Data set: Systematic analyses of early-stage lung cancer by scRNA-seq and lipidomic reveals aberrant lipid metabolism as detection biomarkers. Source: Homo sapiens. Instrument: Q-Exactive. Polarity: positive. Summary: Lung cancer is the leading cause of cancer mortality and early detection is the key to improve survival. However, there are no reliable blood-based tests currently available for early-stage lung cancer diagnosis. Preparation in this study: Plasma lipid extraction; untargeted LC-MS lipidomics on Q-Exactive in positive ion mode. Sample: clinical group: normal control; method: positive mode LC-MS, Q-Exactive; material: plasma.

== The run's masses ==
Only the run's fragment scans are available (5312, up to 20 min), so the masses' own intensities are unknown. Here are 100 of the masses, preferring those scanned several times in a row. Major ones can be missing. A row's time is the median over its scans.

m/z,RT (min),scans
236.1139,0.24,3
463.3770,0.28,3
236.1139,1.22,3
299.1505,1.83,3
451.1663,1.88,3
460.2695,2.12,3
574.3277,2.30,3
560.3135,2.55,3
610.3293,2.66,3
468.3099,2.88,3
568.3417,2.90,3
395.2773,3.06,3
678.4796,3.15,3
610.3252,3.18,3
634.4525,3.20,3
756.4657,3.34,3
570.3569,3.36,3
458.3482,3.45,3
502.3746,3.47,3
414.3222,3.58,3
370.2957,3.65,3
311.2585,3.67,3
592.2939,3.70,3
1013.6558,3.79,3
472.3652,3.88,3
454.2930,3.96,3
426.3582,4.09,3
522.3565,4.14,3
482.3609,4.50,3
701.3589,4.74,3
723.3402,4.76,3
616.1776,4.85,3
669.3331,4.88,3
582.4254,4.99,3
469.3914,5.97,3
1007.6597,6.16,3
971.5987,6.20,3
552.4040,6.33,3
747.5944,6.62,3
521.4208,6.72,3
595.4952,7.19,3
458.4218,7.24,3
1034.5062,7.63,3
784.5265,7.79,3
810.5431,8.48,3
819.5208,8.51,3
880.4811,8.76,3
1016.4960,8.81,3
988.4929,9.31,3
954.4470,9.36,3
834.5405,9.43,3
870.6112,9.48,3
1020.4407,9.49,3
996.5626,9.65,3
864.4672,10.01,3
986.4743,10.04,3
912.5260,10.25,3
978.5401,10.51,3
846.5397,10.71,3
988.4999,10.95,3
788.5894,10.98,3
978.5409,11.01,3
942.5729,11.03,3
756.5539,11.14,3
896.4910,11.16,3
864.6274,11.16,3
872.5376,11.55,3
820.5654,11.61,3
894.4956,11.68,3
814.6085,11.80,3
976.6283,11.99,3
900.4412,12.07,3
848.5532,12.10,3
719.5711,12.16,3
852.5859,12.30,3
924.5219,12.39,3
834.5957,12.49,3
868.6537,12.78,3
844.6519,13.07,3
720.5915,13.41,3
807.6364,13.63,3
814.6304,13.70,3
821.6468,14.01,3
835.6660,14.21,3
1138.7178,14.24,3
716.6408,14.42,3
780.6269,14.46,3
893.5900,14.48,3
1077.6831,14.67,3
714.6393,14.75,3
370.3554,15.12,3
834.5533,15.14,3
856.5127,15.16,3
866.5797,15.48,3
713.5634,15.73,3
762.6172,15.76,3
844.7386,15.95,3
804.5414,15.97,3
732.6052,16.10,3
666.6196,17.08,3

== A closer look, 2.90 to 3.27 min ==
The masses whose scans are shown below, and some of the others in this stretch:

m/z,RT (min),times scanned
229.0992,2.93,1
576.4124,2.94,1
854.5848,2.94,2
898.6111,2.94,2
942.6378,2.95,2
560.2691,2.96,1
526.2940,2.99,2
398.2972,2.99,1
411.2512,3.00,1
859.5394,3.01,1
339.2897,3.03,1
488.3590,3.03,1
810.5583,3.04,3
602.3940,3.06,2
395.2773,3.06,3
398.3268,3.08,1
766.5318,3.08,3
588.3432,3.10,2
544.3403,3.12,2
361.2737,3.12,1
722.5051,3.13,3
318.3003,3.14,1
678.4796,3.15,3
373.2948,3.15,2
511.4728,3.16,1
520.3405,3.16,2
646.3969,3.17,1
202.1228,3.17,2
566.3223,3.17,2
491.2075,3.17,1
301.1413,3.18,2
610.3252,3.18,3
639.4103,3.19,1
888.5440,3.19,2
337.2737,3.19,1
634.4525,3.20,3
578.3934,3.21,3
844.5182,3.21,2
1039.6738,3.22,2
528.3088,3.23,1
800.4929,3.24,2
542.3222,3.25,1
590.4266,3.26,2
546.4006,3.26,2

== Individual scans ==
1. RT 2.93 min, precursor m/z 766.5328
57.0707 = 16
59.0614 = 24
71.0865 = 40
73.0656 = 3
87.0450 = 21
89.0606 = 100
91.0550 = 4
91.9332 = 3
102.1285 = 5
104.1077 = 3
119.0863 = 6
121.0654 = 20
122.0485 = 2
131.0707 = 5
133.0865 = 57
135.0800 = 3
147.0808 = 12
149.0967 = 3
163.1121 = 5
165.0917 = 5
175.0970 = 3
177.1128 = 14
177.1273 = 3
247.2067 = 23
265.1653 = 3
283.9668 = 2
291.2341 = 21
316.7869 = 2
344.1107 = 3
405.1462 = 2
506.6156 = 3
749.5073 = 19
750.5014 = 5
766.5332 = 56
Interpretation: [M+NH4]+ of C39H72O13; a weak lead is CCCCCCCCCc1ccc(OCCOCCOCCOCCOCCOCCOCCOCCOCCOCCOCCOCCO)cc1 or something close to it. Estimated probability 0.53. Class: Phenol ethers.
Structure candidates for C39H72O13 [M+NH4]+, most likely first: CCCCCCCCCc1ccc(OCCOCCOCCOCCOCCOCCOCCOCCOCCOCCOCCOCCO)cc1 (0.34) | CCCCCCC(C)(C)c1ccc(OCCOCCOCCOCCOCCOCCOCCOCCOCCOCCOCCOCCO)cc1 (0.10) | CCC(C)CCC(CC)c1ccc(OCCOCCOCCOCCOCCOCCOCCOCCOCCOCCOCCOCCO)cc1 (0.06) | CCCCC(CCCC)c1ccc(OCCOCCOCCOCCOCCOCCOCCOCCOCCOCCOCCOCCO)cc1 (0.03) | other (0.47)
Assigned peaks: 57.0707 = C4H9+ | 71.0865 = C5H11+ | 87.0450 = C4H7O2+ | 89.0606 = C4H9O2+ | 119.0863 = C9H11+ | 121.0654 = C8H9O+ | 131.0707 = C6H11O3+ | 133.0865 = C6H13O3+ | 147.0808 = C10H11O+ | 163.1121 = C11H15O+ | 165.0917 = C10H13O2+ | 177.1128 = C8H17O4+ | 247.2067 = C17H27O+ | 291.2341 = C19H31O2+ | 749.5073 = C39H73O13+ | 750.5014 = C38H72NO13+ | 766.5332 = precursor

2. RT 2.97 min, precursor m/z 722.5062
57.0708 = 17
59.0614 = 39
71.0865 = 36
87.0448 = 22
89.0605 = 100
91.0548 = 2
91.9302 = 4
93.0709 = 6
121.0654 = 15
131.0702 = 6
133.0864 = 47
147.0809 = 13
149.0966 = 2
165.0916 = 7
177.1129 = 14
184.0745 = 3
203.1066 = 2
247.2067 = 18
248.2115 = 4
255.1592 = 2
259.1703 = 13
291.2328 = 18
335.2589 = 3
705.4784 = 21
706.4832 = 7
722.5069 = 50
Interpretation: [M+NH4]+ of C37H68O12; a weak lead is CCCCCCCCCc1ccc(OCCOCCOCCOCCOCCOCCOCCOCCOCCOCCOCCO)cc1 or something close to it. Estimated probability 0.53. Class: Phenol ethers.
Structure candidates for C37H68O12 [M+NH4]+, most likely first: CCCCCCCCCc1ccc(OCCOCCOCCOCCOCCOCCOCCOCCOCCOCCOCCO)cc1 (0.35) | CCCCCCC(C)(C)c1ccc(OCCOCCOCCOCCOCCOCCOCCOCCOCCOCCOCCO)cc1 (0.11) | CCC(C)CCC(CC)c1ccc(OCCOCCOCCOCCOCCOCCOCCOCCOCCOCCOCCO)cc1 (0.07) | other (0.47)
Assigned peaks: 57.0708 = C4H9+ | 71.0865 = C5H11+ | 87.0448 = C4H7O2+ | 89.0605 = C4H9O2+ | 93.0709 = C7H9+ | 121.0654 = C8H9O+ | 131.0702 = C6H11O3+ | 133.0864 = C6H13O3+ | 147.0809 = C10H11O+ | 165.0916 = C10H13O2+ | 177.1129 = C8H17O4+ | 247.2067 = C17H27O+ | 259.1703 = C17H23O2+ | 291.2328 = C19H31O2+ | 705.4784 = C37H69O12+ | 722.5069 = precursor

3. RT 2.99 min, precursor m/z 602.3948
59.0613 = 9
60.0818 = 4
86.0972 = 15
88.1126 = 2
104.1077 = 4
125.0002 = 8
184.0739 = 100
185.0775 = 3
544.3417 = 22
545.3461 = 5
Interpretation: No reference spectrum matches. No confident formula. Low-mass fragments fit 86.0972 C5H12N+, 59.0613 C2H7N2+.

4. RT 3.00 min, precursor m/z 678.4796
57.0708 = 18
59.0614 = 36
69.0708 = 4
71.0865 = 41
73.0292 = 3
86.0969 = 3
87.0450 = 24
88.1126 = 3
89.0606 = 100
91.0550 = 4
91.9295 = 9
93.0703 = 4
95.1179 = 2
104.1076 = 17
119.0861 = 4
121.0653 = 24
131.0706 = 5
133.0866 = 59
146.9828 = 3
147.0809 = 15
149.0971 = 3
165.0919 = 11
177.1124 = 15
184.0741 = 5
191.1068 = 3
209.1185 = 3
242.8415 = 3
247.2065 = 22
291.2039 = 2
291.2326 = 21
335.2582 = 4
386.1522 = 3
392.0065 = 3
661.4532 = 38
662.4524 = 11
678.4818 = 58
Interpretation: Ion C35H68NO11+, likely [M+NH4]+ of C35H64O11; structure open. Estimated probability 0.94. Class: Phenol ethers.
Structure candidates for C35H64O11 [M+NH4]+, most likely first: CCCCCCCCCc1ccc(OCCOCCOCCOCCOCCOCCOCCOCCOCCOCCO)cc1 (0.29) | CCCCCCC(C)(C)c1ccc(OCCOCCOCCOCCOCCOCCOCCOCCOCCOCCO)cc1 (0.14) | CC(C)C(C)CC(C)(C)c1ccc(OCCOCCOCCOCCOCCOCCOCCOCCOCCOCCO)cc1 (0.06) | CC(C)CCCCCCc1ccc(OCCOCCOCCOCCOCCOCCOCCOCCOCCOCCO)cc1 (0.03) | other (0.48)
Assigned peaks: 57.0708 = C4H9+ | 69.0708 = C5H9+ | 71.0865 = C5H11+ | 87.0450 = C4H7O2+ | 89.0606 = C4H9O2+ | 121.0653 = C8H9O+ | 131.0706 = C6H11O3+ | 133.0866 = C6H13O3+ | 147.0809 = C10H11O+ | 165.0919 = C10H13O2+ | 177.1124 = C8H17O4+ | 247.2065 = C17H27O+ | 291.2326 = C19H31O2+ | 661.4532 = C35H65O11+ | 662.4524 = C34H64NO11+ | 678.4818 = precursor

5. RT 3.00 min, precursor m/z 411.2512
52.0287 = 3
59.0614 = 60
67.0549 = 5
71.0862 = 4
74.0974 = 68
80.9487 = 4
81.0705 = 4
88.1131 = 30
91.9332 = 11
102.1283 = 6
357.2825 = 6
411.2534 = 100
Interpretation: Best ion formula, uncertain: C21H40KO5+. Another ion of the same compound would help confirm this. Some main peaks are unassigned, so the spectrum may be mixed.

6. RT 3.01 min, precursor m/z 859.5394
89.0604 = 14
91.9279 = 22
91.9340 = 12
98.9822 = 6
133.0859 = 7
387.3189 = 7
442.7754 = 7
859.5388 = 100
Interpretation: Ion formula C43H80NaO15+; adduct and structure open. Another ion of the same compound would help confirm this.

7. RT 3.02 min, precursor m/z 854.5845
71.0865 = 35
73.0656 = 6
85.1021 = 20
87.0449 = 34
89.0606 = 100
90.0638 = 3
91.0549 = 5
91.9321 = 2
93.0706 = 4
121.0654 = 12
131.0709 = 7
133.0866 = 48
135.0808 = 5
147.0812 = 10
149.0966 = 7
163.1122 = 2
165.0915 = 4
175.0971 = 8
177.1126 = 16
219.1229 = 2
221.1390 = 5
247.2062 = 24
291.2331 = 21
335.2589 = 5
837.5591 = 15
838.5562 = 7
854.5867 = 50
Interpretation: [M+NH4]+ of C43H80O15; a weak lead is CCCCCCCCCc1ccc(OCCOCCOCCOCCOCCOCCOCCOCCOCCOCCOCCOCCOCCOCCO)cc1 or something close to it. Estimated probability 0.52. Class: Phenol ethers.
Structure candidates for C43H80O15 [M+NH4]+, most likely first: CCCCCCCCCc1ccc(OCCOCCOCCOCCOCCOCCOCCOCCOCCOCCOCCOCCOCCOCCO)cc1 (0.33) | CCC(C)CCC(CC)c1ccc(OCCOCCOCCOCCOCCOCCOCCOCCOCCOCCOCCOCCOCCOCCO)cc1 (0.06) | CCCCCCC(C)(C)c1ccc(OCCOCCOCCOCCOCCOCCOCCOCCOCCOCCOCCOCCOCCOCCO)cc1 (0.04) | other (0.57)
Assigned peaks: 71.0865 = C5H11+ | 73.0656 = C4H9O+ | 85.1021 = C6H13+ | 87.0449 = C4H7O2+ | 89.0606 = C4H9O2+ | 91.0549 = C7H7+ | 121.0654 = C8H9O+ | 131.0709 = C6H11O3+ | 133.0866 = C6H13O3+ | 135.0808 = C9H11O+ | 147.0812 = C10H11O+ | 149.0966 = C10H13O+ | 165.0915 = C10H13O2+ | 175.0971 = C8H15O4+ | 177.1126 = C8H17O4+ | 221.1390 = C10H21O5+ | 247.2062 = C17H27O+ | 291.2331 = C19H31O2+ | 335.2589 = C21H35O3+ | 837.5591 = C43H81O15+ | 838.5562 = C42H80NO15+ | 854.5867 = precursor

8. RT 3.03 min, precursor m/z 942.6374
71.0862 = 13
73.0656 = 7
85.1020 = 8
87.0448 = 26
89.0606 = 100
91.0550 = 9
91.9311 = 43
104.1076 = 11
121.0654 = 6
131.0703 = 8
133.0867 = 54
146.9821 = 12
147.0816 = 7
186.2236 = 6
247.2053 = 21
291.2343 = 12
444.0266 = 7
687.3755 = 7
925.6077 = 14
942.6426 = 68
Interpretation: [M+NH4]+ of C47H88O17; a weak lead is CCCCCCCCCc1ccc(OCCOCCOCCOCCOCCOCCOCCOCCOCCOCCOCCOCCOCCOCCOCCOCCO)cc1 or something close to it. Estimated probability 0.52.
Structure candidates for C47H88O17 [M+NH4]+, most likely first: CCCCCCCCCc1ccc(OCCOCCOCCOCCOCCOCCOCCOCCOCCOCCOCCOCCOCCOCCOCCOCCO)cc1 (0.37) | CCCCCCC(C)(C)c1ccc(OCCOCCOCCOCCOCCOCCOCCOCCOCCOCCOCCOCCOCCOCCOCCOCCO)cc1 (0.07) | CCCCCC(C)(CC)c1ccc(OCCOCCOCCOCCOCCOCCOCCOCCOCCOCCOCCOCCOCCOCCOCCOCCO)cc1 (0.06) | CCCC(C)(CC(C)C)c1ccc(OCCOCCOCCOCCOCCOCCOCCOCCOCCOCCOCCOCCOCCOCCOCCOCCO)cc1 (0.06) | other (0.44)
Assigned peaks: 71.0862 = C5H11+ | 73.0656 = C4H9O+ | 85.1020 = C6H13+ | 87.0448 = C4H7O2+ | 89.0606 = C4H9O2+ | 91.0550 = C7H7+ | 121.0654 = C8H9O+ | 131.0703 = C6H11O3+ | 133.0867 = C6H13O3+ | 147.0816 = C10H11O+ | 186.2236 = C12H28N+ | 291.2343 = C19H31O2+ | 942.6426 = precursor

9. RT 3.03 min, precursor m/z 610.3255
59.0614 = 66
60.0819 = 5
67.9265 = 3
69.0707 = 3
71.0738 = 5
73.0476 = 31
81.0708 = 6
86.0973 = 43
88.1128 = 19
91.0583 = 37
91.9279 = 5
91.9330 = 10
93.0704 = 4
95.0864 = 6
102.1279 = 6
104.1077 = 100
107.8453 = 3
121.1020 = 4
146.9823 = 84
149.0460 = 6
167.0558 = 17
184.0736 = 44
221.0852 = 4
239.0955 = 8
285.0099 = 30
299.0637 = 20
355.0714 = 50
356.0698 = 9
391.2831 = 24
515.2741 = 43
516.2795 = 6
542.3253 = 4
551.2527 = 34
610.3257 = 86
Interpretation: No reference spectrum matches. No confident formula. Losses from the precursor: C3H9N to 551.2527. Low-mass fragments fit 104.1077 C5H14NO+, 102.1279 C6H16N+, 95.0864 C7H11+, 88.1128 C5H14N+, 86.0973 C5H12N+, 81.0708 C6H9+, 60.0819 C3H10N+, 59.0614 C2H7N2+. Often a marker: 104.1077 (choline); isomers are possible.

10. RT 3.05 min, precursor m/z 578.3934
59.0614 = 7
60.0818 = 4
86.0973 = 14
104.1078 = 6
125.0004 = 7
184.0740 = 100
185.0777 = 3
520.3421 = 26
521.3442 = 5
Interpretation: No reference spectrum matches. No confident formula. Low-mass fragments fit 104.1078 C5H14NO+, 86.0973 C5H12N+, 59.0614 C2H7N2+.

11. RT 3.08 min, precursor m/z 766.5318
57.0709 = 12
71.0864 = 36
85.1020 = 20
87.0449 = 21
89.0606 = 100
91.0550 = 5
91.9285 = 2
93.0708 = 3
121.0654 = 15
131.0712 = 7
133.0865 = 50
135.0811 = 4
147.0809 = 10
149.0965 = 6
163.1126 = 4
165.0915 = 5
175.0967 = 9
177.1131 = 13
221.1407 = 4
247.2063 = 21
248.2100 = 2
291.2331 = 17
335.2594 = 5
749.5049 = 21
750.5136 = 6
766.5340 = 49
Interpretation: [M+NH4]+ of C39H72O13; a weak lead is CCCCCCCCCc1ccc(OCCOCCOCCOCCOCCOCCOCCOCCOCCOCCOCCOCCO)cc1 or something close to it. Estimated probability 0.53. Class: Phenol ethers.
Structure candidates for C39H72O13 [M+NH4]+, most likely first: CCCCCCCCCc1ccc(OCCOCCOCCOCCOCCOCCOCCOCCOCCOCCOCCOCCO)cc1 (0.34) | CCCCCCC(C)(C)c1ccc(OCCOCCOCCOCCOCCOCCOCCOCCOCCOCCOCCOCCO)cc1 (0.10) | CCC(C)CCC(CC)c1ccc(OCCOCCOCCOCCOCCOCCOCCOCCOCCOCCOCCOCCO)cc1 (0.06) | CCCCC(CCCC)c1ccc(OCCOCCOCCOCCOCCOCCOCCOCCOCCOCCOCCOCCO)cc1 (0.03) | other (0.47)
Assigned peaks: 57.0709 = C4H9+ | 71.0864 = C5H11+ | 85.1020 = C6H13+ | 87.0449 = C4H7O2+ | 89.0606 = C4H9O2+ | 91.0550 = C7H7+ | 121.0654 = C8H9O+ | 131.0712 = C6H11O3+ | 133.0865 = C6H13O3+ | 135.0811 = C9H11O+ | 147.0809 = C10H11O+ | 149.0965 = C10H13O+ | 163.1126 = C11H15O+ | 165.0915 = C10H13O2+ | 175.0967 = C8H15O4+ | 177.1131 = C8H17O4+ | 247.2063 = C17H27O+ | 291.2331 = C19H31O2+ | 335.2594 = C21H35O3+ | 749.5049 = C39H73O13+ | 766.5340 = precursor

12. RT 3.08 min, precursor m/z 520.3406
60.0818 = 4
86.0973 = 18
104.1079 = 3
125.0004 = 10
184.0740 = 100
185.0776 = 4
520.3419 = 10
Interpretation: [M+H]+ of LPC 18:2, C26H50NO7P (rule-based lipid annotation). Double-bond position and branching are not determined.
Assigned peaks: 86.0973 = C5H12N+ | 125.0004 = C2H6O4P+ | 520.3419 = precursor

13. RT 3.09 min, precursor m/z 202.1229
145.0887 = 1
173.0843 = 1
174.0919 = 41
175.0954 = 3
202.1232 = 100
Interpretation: Tentatively 6-ethoxy-2,4-dimethylquinoline, CCOc1ccc2nc(C)cc(C)c2c1 (C13H15NO, [M+H]+). Estimated probability 0.67. Class: Quinolines and derivatives.
Structure candidates for C13H15NO [M+H]+, most likely first: 6-ethoxy-2,4-dimethylquinoline, CCOc1ccc2nc(C)cc(C)c2c1 (0.67) | other (0.33)
Assigned peaks: 174.0919 = C11H12NO+ | 202.1232 = precursor

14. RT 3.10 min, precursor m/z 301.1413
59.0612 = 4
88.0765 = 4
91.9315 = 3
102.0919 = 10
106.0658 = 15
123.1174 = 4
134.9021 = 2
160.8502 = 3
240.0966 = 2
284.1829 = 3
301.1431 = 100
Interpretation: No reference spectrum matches. Candidate ion formulas, none certain: C14H17N6O2+, score 0.13. Low-mass fragments fit 123.1174 C9H15+, 106.0658 C7H8N+, 88.0765 C4H10NO+, 59.0612 C2H7N2+.

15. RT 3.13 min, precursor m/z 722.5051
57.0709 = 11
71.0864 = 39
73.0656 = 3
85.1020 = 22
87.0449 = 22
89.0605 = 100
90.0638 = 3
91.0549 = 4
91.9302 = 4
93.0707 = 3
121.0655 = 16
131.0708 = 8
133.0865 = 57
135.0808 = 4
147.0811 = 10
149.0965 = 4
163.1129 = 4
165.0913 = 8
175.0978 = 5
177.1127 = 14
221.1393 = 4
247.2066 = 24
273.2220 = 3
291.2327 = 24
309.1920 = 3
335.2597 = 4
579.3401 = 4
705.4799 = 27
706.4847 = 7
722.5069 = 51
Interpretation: [M+NH4]+ of C37H68O12; a weak lead is CCCCCCCCCc1ccc(OCCOCCOCCOCCOCCOCCOCCOCCOCCOCCOCCO)cc1 or something close to it. Estimated probability 0.52. Class: Phenol ethers.
Structure candidates for C37H68O12 [M+NH4]+, most likely first: CCCCCCCCCc1ccc(OCCOCCOCCOCCOCCOCCOCCOCCOCCOCCOCCO)cc1 (0.37) | CCCCCCC(C)(C)c1ccc(OCCOCCOCCOCCOCCOCCOCCOCCOCCOCCOCCO)cc1 (0.11) | CCC(C)CCC(CC)c1ccc(OCCOCCOCCOCCOCCOCCOCCOCCOCCOCCOCCO)cc1 (0.06) | other (0.46)
Assigned peaks: 57.0709 = C4H9+ | 71.0864 = C5H11+ | 85.1020 = C6H13+ | 87.0449 = C4H7O2+ | 89.0605 = C4H9O2+ | 91.0549 = C7H7+ | 121.0655 = C8H9O+ | 131.0708 = C6H11O3+ | 133.0865 = C6H13O3+ | 135.0808 = C9H11O+ | 147.0811 = C10H11O+ | 165.0913 = C10H13O2+ | 175.0978 = C8H15O4+ | 177.1127 = C8H17O4+ | 247.2066 = C17H27O+ | 291.2327 = C19H31O2+ | 335.2597 = C21H35O3+ | 705.4799 = C37H69O12+ | 722.5069 = precursor

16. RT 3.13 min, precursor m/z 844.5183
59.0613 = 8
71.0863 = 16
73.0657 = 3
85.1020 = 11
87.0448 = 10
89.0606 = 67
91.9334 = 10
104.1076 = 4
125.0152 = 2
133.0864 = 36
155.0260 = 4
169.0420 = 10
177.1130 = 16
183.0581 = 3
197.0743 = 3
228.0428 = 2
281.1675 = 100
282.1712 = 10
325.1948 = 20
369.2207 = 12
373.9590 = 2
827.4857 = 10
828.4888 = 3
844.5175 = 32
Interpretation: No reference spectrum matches. No confident formula. Low-mass fragments fit 89.0606 C4H9O2+, 87.0448 C4H7O2+, 85.1020 C6H13+, 71.0863 C5H11+, 59.0613 C2H7N2+. Often a marker: 89.0606 (polyethylene glycol unit); isomers are possible.

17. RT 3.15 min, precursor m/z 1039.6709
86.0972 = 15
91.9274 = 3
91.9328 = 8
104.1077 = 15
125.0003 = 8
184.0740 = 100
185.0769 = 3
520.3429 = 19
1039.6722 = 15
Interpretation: Elutes with scan 12, and together they fit one molecule, C26H50NO7P, as [M+H]+ there and [2M+H]+ here. So this ion is probably C52H101N2O14P2+.
Assigned peaks: 86.0972 = C5H12N+ | 104.1077 = C5H14NO+ | 125.0003 = C2H6O4P+ | 1039.6722 = precursor

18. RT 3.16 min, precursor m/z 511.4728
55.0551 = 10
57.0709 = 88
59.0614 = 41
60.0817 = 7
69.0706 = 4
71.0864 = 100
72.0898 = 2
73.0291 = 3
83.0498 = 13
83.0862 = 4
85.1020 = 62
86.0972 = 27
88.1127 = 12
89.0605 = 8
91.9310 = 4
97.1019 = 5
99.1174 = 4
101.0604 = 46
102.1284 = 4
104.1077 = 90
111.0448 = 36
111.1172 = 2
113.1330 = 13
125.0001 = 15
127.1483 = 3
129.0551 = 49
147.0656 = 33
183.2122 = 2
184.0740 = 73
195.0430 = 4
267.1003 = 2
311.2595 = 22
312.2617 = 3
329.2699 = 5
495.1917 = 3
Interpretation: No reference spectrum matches. No confident formula. Low-mass fragments fit 113.1330 C8H17+, 104.1077 C5H14NO+, 89.0605 C4H9O2+, 88.1127 C5H14N+, 86.0972 C5H12N+, 85.1020 C6H13+, 71.0864 C5H11+, 60.0817 C3H10N+, 59.0614 C2H7N2+, 57.0709 C4H9+, 55.0551 C4H7+. Often a marker: 104.1077 (choline); isomers are possible.

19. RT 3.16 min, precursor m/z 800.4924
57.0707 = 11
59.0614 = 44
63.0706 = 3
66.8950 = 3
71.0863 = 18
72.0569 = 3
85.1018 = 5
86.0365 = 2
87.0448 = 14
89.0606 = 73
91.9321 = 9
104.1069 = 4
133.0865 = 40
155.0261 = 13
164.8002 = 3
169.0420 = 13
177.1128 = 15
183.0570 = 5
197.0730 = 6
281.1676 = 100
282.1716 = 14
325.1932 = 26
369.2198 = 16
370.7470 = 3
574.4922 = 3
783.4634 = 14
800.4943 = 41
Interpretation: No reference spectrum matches. No confident formula. Low-mass fragments fit 89.0606 C4H9O2+, 87.0448 C4H7O2+, 85.1018 C6H13+, 71.0863 C5H11+, 59.0614 C2H7N2+, 57.0707 C4H9+. Often a marker: 89.0606 (polyethylene glycol unit); isomers are possible.

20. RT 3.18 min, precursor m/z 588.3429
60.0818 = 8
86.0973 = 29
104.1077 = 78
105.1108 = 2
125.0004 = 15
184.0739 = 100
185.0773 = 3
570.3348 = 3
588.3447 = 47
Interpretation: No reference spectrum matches. No confident formula. Low-mass fragments fit 104.1077 C5H14NO+, 86.0973 C5H12N+, 60.0818 C3H10N+. Often a marker: 104.1077 (choline); isomers are possible.

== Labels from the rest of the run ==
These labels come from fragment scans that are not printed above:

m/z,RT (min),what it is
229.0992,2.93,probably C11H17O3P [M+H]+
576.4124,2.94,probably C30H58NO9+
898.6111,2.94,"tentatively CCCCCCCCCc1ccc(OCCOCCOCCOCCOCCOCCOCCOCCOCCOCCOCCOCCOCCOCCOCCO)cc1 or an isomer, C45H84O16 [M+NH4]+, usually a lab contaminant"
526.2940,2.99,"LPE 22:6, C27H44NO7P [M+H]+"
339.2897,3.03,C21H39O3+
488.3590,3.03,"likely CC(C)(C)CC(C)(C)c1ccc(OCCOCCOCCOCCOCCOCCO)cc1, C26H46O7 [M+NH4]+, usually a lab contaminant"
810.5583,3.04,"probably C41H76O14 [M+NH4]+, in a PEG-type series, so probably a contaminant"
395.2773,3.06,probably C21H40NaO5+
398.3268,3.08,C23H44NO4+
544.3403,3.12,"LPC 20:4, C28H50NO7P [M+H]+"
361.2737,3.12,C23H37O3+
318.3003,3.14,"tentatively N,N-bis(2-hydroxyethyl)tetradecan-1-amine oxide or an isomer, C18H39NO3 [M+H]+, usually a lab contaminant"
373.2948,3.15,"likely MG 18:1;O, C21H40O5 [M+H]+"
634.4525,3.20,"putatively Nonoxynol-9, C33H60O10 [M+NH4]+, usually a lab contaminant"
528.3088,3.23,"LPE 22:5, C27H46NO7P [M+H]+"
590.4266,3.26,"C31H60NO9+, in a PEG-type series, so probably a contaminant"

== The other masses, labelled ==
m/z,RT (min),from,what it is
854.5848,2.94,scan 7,"tentatively CCCCCCCCCc1ccc(OCCOCCOCCOCCOCCOCCOCCOCCOCCOCCOCCOCCOCCOCCO)cc1 or an isomer, C43H80O15 [M+NH4]+, usually a lab contaminant"
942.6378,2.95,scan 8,"tentatively CCCCCCCCCc1ccc(OCCOCCOCCOCCOCCOCCOCCOCCOCCOCCOCCOCCOCCOCCOCCOCCO)cc1 or an isomer, C47H88O17 [M+NH4]+, usually a lab contaminant"
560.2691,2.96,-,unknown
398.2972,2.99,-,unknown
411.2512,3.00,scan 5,tentatively C21H40KO5+ (the spectrum may be mixed)
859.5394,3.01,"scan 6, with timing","probably [M+Na]+ of the molecule that gives 854.5848 (C43H80O15), usually a lab contaminant"
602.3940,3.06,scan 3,unknown
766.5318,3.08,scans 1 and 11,"tentatively CCCCCCCCCc1ccc(OCCOCCOCCOCCOCCOCCOCCOCCOCCOCCOCCOCCO)cc1 or an isomer, C39H72O13 [M+NH4]+, usually a lab contaminant"
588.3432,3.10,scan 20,unknown
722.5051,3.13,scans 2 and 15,"tentatively CCCCCCCCCc1ccc(OCCOCCOCCOCCOCCOCCOCCOCCOCCOCCOCCO)cc1 or an isomer, C37H68O12 [M+NH4]+, usually a lab contaminant"
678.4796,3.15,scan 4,"probably C35H64O11 [M+NH4]+, in a PEG-type series, so probably a contaminant"
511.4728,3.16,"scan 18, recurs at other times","unknown (perhaps background, or a peak's tail)"
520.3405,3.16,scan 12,"LPC 18:2, C26H50NO7P [M+H]+"
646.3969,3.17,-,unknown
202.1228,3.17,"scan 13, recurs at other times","tentatively 6-ethoxy-2,4-dimethylquinoline, C13H15NO [M+H]+ (perhaps background, or a peak's tail)"
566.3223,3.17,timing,probably [M+Na]+ of the molecule that gives 544.3403 (LPC 20:4)
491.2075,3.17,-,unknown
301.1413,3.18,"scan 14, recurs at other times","unknown (perhaps background, or a peak's tail)"
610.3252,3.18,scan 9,unknown
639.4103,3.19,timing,"probably [M+Na]+ of the molecule that gives 634.4525 (putatively Nonoxynol-9), usually a lab contaminant"
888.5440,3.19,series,"probably a PEG-type polymer or detergent, in a series 44.026 Da apart in neutral mass"
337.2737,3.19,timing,probably [M+H-2H2O]+ of the molecule that gives 373.2948 (likely MG 18:1;O)
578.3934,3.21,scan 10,unknown
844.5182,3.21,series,"probably a PEG-type polymer or detergent, in a series 44.026 Da apart in neutral mass"
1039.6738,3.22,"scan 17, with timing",probably [2M+H]+ of the molecule that gives 520.3405 (LPC 18:2)
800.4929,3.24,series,"probably a PEG-type polymer or detergent, in a series 44.026 Da apart in neutral mass"
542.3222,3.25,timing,probably [M+Na]+ of the molecule that gives 520.3405 (LPC 18:2)
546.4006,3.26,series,"probably a PEG-type polymer or detergent, in a series 44.026 Da apart in neutral mass"

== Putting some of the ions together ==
- At 2.94 min, 2 masses probably come from one molecule, tentatively CCCCCCCCCc1ccc(OCCOCCOCCOCCOCCOCCOCCOCCOCCOCCOCCOCCOCCOCCO)cc1 or an isomer (C43H80O15), usually a lab contaminant: 854.5848 [M+NH4]+ and 859.5394 [M+Na]+.
- At 3.12 min, 2 masses probably come from one molecule, LPC 20:4 (C28H50NO7P): 544.3403 [M+H]+ and 566.3223 [M+Na]+.
- At 3.15 min, 2 masses probably come from one molecule, likely MG 18:1;O (C21H40O5): 373.2948 [M+H]+ and 337.2737 [M+H-2H2O]+.
- At 3.16 min, 3 masses probably come from one molecule, LPC 18:2 (C26H50NO7P): 520.3405 [M+H]+, 542.3222 [M+Na]+ and 1039.6738 [2M+H]+.
- At 3.20 min, 2 masses probably come from one molecule, putatively Nonoxynol-9 (C33H60O10), usually a lab contaminant: 634.4525 [M+NH4]+ and 639.4103 [M+Na]+.